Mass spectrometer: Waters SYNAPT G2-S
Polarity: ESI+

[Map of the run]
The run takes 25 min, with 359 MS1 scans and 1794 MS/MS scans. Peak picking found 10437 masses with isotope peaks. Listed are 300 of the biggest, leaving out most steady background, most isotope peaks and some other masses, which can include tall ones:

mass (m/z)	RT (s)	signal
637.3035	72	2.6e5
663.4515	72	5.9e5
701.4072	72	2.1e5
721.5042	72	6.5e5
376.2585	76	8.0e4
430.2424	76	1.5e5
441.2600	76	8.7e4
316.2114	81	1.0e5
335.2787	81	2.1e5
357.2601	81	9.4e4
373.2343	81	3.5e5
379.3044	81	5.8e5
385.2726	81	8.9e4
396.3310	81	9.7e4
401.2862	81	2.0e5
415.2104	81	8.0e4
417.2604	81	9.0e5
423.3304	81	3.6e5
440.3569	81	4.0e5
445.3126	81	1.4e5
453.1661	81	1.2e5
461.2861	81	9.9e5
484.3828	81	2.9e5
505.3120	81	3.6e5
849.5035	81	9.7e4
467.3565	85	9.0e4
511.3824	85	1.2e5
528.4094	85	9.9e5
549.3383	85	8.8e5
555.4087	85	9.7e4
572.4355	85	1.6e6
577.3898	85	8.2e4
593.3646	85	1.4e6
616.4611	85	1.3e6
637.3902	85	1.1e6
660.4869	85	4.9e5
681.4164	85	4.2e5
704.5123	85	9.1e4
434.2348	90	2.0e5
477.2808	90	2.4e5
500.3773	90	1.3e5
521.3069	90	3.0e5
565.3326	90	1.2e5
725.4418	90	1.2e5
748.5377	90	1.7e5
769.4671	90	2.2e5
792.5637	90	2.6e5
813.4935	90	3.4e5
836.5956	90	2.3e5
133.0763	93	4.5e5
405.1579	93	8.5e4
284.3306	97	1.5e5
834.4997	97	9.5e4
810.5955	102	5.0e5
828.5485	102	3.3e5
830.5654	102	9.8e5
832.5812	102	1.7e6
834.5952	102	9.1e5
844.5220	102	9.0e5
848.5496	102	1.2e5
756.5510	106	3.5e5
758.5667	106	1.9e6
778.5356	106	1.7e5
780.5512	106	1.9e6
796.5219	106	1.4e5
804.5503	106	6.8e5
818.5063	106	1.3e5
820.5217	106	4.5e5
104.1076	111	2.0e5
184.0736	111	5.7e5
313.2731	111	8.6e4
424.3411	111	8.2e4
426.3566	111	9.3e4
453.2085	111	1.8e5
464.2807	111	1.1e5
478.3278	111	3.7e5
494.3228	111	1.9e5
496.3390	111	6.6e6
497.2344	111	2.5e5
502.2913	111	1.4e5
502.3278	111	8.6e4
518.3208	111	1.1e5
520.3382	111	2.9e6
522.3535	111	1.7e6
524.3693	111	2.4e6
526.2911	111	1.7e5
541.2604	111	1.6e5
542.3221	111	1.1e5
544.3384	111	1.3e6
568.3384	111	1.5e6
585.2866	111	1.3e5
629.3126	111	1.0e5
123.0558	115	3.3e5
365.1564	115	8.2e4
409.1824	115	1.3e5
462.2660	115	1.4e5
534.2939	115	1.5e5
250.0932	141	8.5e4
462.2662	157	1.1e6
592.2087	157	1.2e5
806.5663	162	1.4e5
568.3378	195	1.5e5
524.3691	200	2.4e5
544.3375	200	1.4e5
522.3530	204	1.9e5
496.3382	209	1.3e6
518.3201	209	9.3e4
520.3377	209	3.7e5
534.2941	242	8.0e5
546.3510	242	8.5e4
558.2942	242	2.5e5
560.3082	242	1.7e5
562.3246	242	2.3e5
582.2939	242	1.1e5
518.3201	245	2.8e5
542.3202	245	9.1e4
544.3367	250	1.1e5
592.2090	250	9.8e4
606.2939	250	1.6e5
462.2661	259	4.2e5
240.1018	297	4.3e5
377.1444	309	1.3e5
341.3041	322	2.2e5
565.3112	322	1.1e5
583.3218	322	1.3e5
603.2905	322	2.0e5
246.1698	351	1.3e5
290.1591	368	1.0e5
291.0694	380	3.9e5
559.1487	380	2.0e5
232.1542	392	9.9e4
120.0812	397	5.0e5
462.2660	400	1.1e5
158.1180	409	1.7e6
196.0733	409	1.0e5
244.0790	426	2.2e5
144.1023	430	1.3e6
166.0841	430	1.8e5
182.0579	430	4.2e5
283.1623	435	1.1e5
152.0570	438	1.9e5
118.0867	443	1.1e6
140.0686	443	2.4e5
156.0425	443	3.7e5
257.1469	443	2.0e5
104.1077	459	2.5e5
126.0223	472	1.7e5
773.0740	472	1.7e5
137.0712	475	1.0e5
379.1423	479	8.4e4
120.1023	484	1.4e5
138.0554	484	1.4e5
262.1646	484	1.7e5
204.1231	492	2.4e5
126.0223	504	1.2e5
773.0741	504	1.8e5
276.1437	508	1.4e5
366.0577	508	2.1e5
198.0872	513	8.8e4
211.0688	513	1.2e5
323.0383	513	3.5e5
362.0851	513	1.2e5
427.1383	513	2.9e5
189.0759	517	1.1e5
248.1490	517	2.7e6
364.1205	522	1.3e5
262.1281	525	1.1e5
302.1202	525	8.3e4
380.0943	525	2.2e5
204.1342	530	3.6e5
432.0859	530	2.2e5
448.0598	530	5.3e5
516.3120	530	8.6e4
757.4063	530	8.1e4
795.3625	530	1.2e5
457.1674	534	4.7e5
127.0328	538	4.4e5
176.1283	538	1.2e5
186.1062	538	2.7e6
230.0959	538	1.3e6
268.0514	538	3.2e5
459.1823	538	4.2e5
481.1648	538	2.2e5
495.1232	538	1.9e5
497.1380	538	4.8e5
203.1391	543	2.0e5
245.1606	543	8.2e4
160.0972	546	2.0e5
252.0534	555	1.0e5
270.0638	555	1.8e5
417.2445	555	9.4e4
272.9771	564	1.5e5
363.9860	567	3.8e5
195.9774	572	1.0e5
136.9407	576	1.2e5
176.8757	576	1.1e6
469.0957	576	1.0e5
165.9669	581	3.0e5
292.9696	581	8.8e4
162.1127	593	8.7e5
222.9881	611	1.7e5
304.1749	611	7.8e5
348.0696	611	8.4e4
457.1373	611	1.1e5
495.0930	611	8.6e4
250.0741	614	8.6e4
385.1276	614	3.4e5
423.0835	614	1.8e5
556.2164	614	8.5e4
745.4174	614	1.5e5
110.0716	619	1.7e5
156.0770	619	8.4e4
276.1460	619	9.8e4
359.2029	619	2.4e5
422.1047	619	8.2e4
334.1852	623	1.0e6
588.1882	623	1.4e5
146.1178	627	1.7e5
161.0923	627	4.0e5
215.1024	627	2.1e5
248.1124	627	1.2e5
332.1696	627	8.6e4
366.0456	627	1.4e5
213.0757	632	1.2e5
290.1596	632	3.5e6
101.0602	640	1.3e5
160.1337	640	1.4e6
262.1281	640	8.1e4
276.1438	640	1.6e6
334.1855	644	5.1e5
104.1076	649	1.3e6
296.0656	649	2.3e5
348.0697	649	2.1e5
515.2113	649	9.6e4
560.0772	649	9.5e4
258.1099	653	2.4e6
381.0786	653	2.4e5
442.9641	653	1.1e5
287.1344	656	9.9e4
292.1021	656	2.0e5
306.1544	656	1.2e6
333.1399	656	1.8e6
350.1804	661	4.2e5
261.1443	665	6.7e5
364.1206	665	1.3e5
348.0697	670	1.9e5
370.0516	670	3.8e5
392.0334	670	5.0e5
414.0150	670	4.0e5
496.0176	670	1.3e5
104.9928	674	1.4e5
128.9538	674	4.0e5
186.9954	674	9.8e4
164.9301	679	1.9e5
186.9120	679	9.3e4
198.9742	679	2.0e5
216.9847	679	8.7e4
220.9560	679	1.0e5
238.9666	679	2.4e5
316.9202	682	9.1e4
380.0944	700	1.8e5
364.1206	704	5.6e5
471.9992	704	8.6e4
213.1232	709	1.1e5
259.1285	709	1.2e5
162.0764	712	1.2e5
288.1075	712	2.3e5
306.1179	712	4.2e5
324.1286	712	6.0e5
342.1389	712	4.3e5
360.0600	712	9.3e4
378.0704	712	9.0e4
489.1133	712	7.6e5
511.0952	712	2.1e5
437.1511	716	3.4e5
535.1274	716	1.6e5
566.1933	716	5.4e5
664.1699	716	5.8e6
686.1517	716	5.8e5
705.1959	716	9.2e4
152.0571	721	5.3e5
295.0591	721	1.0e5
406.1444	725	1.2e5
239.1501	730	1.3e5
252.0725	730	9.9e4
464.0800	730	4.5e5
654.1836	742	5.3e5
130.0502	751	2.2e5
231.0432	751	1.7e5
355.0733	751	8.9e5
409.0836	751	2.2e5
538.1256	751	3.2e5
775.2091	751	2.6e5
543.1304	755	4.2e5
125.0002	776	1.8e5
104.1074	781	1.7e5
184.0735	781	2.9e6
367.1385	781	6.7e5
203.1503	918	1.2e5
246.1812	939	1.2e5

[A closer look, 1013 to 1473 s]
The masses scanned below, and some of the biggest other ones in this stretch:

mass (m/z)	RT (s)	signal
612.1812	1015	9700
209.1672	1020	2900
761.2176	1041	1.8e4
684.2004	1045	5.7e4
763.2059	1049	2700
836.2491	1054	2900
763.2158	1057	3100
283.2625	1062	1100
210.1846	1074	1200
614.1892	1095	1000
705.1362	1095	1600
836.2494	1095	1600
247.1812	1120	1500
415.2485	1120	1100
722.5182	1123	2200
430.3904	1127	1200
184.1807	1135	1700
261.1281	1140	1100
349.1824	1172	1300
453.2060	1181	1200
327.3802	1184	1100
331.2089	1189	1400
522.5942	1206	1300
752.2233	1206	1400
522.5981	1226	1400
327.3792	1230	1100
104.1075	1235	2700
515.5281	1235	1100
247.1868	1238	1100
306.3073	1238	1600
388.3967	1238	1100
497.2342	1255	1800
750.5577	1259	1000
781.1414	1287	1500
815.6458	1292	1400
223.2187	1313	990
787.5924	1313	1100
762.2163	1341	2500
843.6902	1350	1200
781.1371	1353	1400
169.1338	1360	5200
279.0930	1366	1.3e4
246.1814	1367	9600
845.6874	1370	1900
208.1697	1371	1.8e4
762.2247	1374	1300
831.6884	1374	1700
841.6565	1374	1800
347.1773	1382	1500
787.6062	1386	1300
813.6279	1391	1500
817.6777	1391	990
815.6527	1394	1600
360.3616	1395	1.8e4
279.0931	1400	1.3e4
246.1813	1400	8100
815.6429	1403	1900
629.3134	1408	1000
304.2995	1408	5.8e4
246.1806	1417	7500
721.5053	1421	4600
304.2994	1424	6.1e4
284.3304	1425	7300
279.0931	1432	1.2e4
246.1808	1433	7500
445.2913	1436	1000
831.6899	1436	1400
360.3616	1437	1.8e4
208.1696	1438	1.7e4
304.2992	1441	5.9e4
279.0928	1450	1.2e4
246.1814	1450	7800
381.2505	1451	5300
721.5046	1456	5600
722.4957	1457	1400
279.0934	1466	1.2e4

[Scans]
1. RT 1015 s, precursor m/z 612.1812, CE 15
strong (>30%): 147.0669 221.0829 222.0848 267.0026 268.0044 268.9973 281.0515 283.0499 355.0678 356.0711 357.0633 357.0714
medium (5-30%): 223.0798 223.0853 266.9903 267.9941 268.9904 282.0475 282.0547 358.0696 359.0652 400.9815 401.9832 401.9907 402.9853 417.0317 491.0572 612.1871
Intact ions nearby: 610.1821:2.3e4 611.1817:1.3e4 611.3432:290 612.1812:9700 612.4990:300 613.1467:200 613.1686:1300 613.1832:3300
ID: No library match. No formula scored well. Small ions: 147.0669 C7H7N4+.

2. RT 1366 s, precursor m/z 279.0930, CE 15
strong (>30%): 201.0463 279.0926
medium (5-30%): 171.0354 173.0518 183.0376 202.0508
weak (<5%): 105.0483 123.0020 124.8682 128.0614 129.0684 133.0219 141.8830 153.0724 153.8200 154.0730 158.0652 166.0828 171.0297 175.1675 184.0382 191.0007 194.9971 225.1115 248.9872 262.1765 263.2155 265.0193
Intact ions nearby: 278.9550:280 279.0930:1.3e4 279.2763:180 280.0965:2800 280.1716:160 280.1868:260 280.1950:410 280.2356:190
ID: Tentatively Triphenylphosphine oxide, O=P(c1ccccc1)(c1ccccc1)c1ccccc1 (C18H15OP, [M+H]+). Likely class: Benzene and substituted derivatives. A better scan would help confirm this.
Ranked candidates for C18H15OP [M+H]+:
Triphenylphosphine oxide, O=P(c1ccccc1)(c1ccccc1)c1ccccc1 (0.70)
none of these (0.30)
Peak formulas, by exact mass:
201.0463 C12H10OP+ loss of C6H6
279.0926 C18H16OP+ (precursor)

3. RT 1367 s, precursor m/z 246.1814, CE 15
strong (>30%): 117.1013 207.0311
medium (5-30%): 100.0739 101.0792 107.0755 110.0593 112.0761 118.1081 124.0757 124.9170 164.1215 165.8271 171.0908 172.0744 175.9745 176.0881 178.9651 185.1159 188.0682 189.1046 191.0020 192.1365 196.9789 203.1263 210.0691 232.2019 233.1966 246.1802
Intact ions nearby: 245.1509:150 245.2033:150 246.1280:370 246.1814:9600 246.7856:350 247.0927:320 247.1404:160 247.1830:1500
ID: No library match. No formula scored well. Small ions: 112.0761 C6H10NO+.

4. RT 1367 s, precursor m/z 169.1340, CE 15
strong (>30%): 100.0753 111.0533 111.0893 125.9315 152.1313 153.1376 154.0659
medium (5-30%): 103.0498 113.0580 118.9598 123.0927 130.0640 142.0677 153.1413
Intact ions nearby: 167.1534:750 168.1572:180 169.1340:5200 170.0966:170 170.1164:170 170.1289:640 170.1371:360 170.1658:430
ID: Tentative composition C9H17N2O+. A better scan would help confirm this. Some main peaks are unassigned, so the spectrum may be mixed.

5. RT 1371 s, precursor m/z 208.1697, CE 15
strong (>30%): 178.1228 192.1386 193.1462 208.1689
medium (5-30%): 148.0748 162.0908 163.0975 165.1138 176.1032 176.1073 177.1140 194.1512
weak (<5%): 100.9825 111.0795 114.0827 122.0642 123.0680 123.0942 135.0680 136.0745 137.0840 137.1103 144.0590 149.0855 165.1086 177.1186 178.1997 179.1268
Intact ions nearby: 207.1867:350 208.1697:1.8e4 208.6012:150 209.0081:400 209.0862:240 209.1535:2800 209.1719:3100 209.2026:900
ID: Tentative composition C13H22NO+.
Ranked candidates for C13H21NO [M+H]+:
CC(C)(C)c1ccc(O)c(C(C)(C)C)n1 (in silico) (0.13)
none of these (0.87)
Peak formulas, by exact mass:
178.1228 C11H16NO+ loss of C2H6
192.1386 C12H18NO+ loss of CH4
193.1462 C12H19NO+•
208.1689 C13H22NO+ (precursor)

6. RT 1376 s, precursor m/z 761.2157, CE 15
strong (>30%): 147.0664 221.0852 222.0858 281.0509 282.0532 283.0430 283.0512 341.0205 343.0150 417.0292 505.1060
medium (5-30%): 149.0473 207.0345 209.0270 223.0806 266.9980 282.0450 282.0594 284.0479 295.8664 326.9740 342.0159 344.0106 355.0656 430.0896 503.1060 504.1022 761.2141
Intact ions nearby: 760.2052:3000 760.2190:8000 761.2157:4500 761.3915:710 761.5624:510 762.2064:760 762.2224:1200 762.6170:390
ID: Reads as siloxane background ion. The spectrum may be mixed.

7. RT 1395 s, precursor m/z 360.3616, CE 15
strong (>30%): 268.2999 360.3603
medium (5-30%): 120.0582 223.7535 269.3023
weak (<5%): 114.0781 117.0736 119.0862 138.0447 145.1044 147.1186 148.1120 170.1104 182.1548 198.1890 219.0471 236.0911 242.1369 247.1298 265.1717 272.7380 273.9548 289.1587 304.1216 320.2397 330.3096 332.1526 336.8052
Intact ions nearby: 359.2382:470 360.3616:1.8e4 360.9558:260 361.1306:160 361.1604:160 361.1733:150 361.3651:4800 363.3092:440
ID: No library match. Tentative formulas, best first: C25H46N+ 0.29. Small ions: 119.0862 C9H11+.

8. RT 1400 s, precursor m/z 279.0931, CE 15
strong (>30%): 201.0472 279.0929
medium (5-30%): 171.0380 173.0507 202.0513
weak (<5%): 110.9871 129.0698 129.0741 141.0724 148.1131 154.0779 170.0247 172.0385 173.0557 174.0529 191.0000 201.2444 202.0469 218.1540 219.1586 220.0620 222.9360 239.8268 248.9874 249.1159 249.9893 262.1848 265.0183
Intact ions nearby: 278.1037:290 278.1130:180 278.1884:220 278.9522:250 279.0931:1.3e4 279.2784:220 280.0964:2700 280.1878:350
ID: Tentatively Triphenylphosphine oxide, O=P(c1ccccc1)(c1ccccc1)c1ccccc1 (C18H15OP, [M+H]+). A better scan would help confirm this.
Ranked candidates for C18H15OP [M+H]+:
Triphenylphosphine oxide, O=P(c1ccccc1)(c1ccccc1)c1ccccc1 (0.69)
none of these (0.31)
Peak formulas, by exact mass:
201.0472 C12H10OP+ loss of C6H6
279.0929 C18H16OP+ (precursor)

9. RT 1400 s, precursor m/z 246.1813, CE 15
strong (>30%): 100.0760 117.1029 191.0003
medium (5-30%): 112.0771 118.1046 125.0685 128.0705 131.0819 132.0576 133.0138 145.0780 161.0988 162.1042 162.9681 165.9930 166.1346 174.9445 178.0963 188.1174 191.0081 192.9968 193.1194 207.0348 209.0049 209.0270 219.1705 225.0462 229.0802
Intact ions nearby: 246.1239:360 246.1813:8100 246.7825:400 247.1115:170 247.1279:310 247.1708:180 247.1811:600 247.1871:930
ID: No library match. No formula scored well. Mass differences fit HCN to 219.1705. Small ions: 131.0819 C5H11N2O2+, 117.1029 C5H13N2O+, 100.0760 C5H10NO+.

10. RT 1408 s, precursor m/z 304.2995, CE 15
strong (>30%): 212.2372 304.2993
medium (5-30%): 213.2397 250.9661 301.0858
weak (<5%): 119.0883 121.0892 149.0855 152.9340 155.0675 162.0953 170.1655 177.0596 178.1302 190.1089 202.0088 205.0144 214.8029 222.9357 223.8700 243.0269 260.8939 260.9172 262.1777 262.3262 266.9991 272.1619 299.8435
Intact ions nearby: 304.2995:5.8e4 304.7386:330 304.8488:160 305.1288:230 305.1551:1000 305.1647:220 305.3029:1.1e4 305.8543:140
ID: Tentatively Benzododecinium, CCCCCCCCCCCC[N+](C)(C)Cc1ccccc1 or a related isomer (C21H38N, [M]+).
Peak formulas, by exact mass:
212.2372 C14H30N+ loss of C7H8
304.2993 C21H38N+ (precursor)

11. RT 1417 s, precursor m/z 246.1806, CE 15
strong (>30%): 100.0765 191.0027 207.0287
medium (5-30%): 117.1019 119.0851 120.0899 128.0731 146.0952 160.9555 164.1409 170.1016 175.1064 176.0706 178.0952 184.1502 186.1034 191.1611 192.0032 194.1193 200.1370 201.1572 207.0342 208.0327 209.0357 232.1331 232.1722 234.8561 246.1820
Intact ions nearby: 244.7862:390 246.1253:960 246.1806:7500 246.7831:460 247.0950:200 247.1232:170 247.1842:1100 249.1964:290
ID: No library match. No formula scored well. Small ions: 117.1019 C5H13N2O+, 100.0765 C5H10NO+.

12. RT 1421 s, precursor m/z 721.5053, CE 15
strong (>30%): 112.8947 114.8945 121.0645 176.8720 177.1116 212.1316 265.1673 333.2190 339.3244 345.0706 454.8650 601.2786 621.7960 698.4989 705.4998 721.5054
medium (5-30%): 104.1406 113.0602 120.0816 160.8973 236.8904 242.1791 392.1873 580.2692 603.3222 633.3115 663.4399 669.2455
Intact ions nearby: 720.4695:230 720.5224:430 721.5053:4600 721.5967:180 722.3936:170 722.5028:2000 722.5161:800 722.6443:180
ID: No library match. No formula scored well. Small ions: 120.0816 C8H10N+, 113.0602 C6H9O2+.

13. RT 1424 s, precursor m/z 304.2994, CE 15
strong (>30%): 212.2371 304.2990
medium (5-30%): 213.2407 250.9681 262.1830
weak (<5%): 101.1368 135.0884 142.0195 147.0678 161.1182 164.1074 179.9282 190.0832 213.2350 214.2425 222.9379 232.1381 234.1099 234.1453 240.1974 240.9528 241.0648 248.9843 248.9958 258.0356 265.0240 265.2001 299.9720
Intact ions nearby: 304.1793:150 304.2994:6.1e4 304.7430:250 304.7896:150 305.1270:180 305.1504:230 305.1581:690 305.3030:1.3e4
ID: Tentatively Benzododecinium, CCCCCCCCCCCC[N+](C)(C)Cc1ccccc1 or a related isomer (C21H38N, [M]+).
Peak formulas, by exact mass:
212.2371 C14H30N+ loss of C7H8
304.2990 C21H38N+ (precursor)

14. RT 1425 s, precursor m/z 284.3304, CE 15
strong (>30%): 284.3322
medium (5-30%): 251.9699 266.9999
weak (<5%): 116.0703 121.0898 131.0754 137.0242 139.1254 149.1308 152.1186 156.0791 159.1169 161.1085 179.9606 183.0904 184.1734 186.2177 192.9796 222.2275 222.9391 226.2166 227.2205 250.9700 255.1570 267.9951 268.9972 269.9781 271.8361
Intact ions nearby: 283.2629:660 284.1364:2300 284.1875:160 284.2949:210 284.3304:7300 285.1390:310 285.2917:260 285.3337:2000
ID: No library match. No formula scored well.

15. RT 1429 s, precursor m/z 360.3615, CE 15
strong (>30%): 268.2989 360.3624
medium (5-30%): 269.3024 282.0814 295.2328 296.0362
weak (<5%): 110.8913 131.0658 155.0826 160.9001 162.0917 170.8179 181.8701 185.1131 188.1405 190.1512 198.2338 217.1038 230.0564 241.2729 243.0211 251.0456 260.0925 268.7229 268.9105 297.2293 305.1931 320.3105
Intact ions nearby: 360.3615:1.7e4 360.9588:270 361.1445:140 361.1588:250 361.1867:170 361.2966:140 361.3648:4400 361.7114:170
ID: The ion is C25H46N+.

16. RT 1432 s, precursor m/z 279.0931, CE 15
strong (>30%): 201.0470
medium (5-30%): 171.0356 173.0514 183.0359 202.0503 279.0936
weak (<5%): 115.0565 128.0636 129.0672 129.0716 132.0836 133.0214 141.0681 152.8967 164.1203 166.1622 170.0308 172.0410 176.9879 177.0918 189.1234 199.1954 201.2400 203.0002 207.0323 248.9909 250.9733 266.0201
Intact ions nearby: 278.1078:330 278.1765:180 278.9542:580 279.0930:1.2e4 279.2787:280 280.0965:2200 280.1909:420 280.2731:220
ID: Tentatively Triphenylphosphine oxide, O=P(c1ccccc1)(c1ccccc1)c1ccccc1 (C18H15OP, [M+H]+). A better scan would help confirm this.
Ranked candidates for C18H15OP [M+H]+:
Triphenylphosphine oxide, O=P(c1ccccc1)(c1ccccc1)c1ccccc1 (0.58)
none of these (0.42)
Peak formulas, by exact mass:
201.0470 C12H10OP+ loss of C6H6
279.0936 C18H16OP+ (precursor)

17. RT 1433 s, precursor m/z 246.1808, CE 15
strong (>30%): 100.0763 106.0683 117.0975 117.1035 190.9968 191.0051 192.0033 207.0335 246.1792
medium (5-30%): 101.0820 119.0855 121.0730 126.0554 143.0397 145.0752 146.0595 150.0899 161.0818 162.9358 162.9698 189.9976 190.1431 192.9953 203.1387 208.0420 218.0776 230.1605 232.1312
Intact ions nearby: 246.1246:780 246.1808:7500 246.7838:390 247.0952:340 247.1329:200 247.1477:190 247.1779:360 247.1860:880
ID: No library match. No formula scored well. Small ions: 100.0763 C5H10NO+.

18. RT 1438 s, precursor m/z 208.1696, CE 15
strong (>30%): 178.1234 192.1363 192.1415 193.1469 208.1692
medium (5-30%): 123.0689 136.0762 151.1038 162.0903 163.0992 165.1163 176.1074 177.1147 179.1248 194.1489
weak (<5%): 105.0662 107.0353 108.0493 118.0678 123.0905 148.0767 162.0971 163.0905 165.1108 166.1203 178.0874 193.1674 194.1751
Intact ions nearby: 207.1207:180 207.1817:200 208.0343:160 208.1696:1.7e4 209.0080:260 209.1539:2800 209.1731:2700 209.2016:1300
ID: Tentative composition C13H22NO+. Another ion of the same compound would help confirm this.

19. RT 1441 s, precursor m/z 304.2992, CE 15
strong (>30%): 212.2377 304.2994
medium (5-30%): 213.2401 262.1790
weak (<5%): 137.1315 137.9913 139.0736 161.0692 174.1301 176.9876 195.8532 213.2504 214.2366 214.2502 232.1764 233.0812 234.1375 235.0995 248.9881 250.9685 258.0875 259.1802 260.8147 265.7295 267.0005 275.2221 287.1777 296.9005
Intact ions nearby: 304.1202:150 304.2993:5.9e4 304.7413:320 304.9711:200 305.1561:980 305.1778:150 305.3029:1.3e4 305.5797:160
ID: Tentatively Benzododecinium, CCCCCCCCCCCC[N+](C)(C)Cc1ccccc1 or a related isomer (C21H38N, [M]+).
Peak formulas, by exact mass:
212.2377 C14H30N+ loss of C7H8
304.2994 C21H38N+ (precursor)

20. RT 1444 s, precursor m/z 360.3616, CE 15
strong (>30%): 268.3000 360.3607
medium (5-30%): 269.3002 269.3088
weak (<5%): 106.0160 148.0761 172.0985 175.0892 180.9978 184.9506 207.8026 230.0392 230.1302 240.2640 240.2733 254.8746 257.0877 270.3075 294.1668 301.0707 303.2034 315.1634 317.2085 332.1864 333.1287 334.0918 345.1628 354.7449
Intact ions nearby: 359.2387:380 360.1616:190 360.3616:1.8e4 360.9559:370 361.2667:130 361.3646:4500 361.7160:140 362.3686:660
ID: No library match. Tentative formulas, best first: C25H46N+ 0.20. Mass differences fit C3H9NO2 to 269.3002.

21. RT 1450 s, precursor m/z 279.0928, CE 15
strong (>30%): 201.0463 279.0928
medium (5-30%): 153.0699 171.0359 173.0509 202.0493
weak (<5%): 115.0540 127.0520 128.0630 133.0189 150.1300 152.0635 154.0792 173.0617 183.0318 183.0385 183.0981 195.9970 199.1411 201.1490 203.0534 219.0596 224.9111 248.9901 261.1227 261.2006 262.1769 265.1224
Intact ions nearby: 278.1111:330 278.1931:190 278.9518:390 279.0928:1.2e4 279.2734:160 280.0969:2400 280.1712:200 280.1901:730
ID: Tentatively Triphenylphosphine oxide, O=P(c1ccccc1)(c1ccccc1)c1ccccc1 (C18H15OP, [M+H]+). A better scan would help confirm this.
Ranked candidates for C18H15OP [M+H]+:
Triphenylphosphine oxide, O=P(c1ccccc1)(c1ccccc1)c1ccccc1 (0.70)
none of these (0.30)
Peak formulas, by exact mass:
201.0463 C12H10OP+ loss of C6H6
279.0928 C18H16OP+ (precursor)

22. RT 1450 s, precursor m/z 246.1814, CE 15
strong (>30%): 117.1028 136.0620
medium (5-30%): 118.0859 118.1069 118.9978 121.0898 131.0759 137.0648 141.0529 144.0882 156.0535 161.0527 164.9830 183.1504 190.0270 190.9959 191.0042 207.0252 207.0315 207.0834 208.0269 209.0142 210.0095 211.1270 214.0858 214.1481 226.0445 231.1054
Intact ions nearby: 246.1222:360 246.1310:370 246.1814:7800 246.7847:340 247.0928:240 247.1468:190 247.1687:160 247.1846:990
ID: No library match. No formula scored well. Small ions: 118.0859 C5H12NO2+, 117.1028 C5H13N2O+.

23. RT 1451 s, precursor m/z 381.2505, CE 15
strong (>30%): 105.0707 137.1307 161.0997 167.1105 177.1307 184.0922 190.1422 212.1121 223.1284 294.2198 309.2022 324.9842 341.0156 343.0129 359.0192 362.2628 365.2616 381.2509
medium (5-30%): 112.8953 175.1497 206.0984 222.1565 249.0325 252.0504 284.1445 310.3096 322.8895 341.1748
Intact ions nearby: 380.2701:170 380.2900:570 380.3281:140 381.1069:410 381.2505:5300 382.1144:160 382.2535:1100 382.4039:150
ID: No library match. No formula scored well. Small ions: 105.0707 C8H9+.

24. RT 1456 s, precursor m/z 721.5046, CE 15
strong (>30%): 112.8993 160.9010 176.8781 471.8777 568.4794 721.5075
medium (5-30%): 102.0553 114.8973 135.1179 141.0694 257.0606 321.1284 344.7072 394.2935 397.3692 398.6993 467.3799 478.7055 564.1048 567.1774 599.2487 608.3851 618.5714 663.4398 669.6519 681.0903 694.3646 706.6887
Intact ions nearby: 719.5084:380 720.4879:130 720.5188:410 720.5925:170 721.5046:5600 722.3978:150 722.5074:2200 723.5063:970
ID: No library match. No formula scored well. Small ions: 135.1179 C10H15+, 102.0553 C4H8NO2+.

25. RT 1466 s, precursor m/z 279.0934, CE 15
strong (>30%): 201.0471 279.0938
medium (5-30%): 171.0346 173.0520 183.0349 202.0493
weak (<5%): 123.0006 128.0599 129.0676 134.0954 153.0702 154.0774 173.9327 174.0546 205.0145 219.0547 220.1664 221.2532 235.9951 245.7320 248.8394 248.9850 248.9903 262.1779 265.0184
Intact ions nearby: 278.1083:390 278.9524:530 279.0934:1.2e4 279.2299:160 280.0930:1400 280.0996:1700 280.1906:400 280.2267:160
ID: Tentatively Triphenylphosphine oxide, O=P(c1ccccc1)(c1ccccc1)c1ccccc1 (C18H15OP, [M+H]+). A better scan would help confirm this.
Ranked candidates for C18H15OP [M+H]+:
Triphenylphosphine oxide, O=P(c1ccccc1)(c1ccccc1)c1ccccc1 (0.70)
none of these (0.30)
Peak formulas, by exact mass:
201.0471 C12H10OP+ loss of C6H6
279.0938 C18H16OP+ (precursor)

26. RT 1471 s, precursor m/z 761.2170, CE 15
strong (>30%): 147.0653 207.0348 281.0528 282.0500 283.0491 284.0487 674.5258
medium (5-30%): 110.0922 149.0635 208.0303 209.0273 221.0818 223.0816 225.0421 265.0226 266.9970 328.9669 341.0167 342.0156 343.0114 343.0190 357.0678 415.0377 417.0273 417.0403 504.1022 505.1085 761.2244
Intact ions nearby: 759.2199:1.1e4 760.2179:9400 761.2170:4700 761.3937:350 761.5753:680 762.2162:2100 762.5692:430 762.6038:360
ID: Reads as siloxane background ion. A better scan would help confirm this. The spectrum may be mixed.

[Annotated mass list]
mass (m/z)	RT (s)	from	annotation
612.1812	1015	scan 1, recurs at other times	unknown (perhaps background, or a peak's tail)
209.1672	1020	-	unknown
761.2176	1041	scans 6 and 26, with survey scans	probably an isotope peak of 759.2196
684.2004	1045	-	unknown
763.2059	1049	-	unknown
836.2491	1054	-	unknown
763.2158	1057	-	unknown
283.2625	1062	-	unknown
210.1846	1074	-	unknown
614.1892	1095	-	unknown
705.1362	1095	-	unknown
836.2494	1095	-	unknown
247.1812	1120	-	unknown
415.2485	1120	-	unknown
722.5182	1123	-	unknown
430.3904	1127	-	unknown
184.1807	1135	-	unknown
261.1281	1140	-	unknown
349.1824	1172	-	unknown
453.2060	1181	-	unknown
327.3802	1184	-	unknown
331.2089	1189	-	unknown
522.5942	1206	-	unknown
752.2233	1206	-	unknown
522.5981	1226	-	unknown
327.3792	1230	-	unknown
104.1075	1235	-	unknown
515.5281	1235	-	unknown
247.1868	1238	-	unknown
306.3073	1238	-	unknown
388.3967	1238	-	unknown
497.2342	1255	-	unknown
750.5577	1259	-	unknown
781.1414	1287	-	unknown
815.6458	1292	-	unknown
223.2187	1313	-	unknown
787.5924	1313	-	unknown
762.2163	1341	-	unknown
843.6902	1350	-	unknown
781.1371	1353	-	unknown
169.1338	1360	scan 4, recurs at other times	tentatively C9H17N2O+ (the spectrum may be mixed) (perhaps background, or a peak's tail)
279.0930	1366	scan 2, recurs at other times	tentatively Triphenylphosphine oxide, C18H15OP [M+H]+, usually a lab contaminant (perhaps background, or a peak's tail)
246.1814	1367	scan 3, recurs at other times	unknown (perhaps background, or a peak's tail)
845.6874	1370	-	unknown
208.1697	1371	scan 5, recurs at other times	tentatively C13H22NO+ (perhaps background, or a peak's tail)
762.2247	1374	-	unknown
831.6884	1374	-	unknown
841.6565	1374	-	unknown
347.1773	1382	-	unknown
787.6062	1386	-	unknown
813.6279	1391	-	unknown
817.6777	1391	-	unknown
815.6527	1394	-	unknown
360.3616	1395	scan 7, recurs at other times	unknown (perhaps background, or a peak's tail)
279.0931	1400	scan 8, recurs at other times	tentatively Triphenylphosphine oxide, C18H15OP [M+H]+, usually a lab contaminant (perhaps background, or a peak's tail)
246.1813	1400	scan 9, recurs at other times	unknown (perhaps background, or a peak's tail)
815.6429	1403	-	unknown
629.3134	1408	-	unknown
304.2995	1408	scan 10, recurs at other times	tentatively Benzododecinium or an isomer, C21H38N [M]+, usually a lab contaminant (perhaps background, or a peak's tail)
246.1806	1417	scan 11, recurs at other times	unknown (perhaps background, or a peak's tail)
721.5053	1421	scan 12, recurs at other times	unknown (perhaps background, or a peak's tail)
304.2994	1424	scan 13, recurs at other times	tentatively Benzododecinium or an isomer, C21H38N [M]+, usually a lab contaminant (perhaps background, or a peak's tail)
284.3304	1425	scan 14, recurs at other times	unknown (perhaps background, or a peak's tail)
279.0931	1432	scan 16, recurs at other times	tentatively Triphenylphosphine oxide, C18H15OP [M+H]+, usually a lab contaminant (perhaps background, or a peak's tail)
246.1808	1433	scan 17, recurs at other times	unknown (perhaps background, or a peak's tail)
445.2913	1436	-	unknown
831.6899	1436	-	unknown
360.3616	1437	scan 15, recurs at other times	probably C25H46N+ (perhaps background, or a peak's tail)
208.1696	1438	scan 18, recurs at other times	tentatively C13H22NO+ (perhaps background, or a peak's tail)
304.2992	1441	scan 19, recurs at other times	tentatively Benzododecinium or an isomer, C21H38N [M]+, usually a lab contaminant (perhaps background, or a peak's tail)
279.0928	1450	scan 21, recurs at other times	tentatively Triphenylphosphine oxide, C18H15OP [M+H]+, usually a lab contaminant (perhaps background, or a peak's tail)
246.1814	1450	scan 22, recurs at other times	unknown (perhaps background, or a peak's tail)
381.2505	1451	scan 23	unknown
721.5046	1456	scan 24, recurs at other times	unknown (perhaps background, or a peak's tail)
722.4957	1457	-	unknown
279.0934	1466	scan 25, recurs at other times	tentatively Triphenylphosphine oxide, C18H15OP [M+H]+, usually a lab contaminant (perhaps background, or a peak's tail)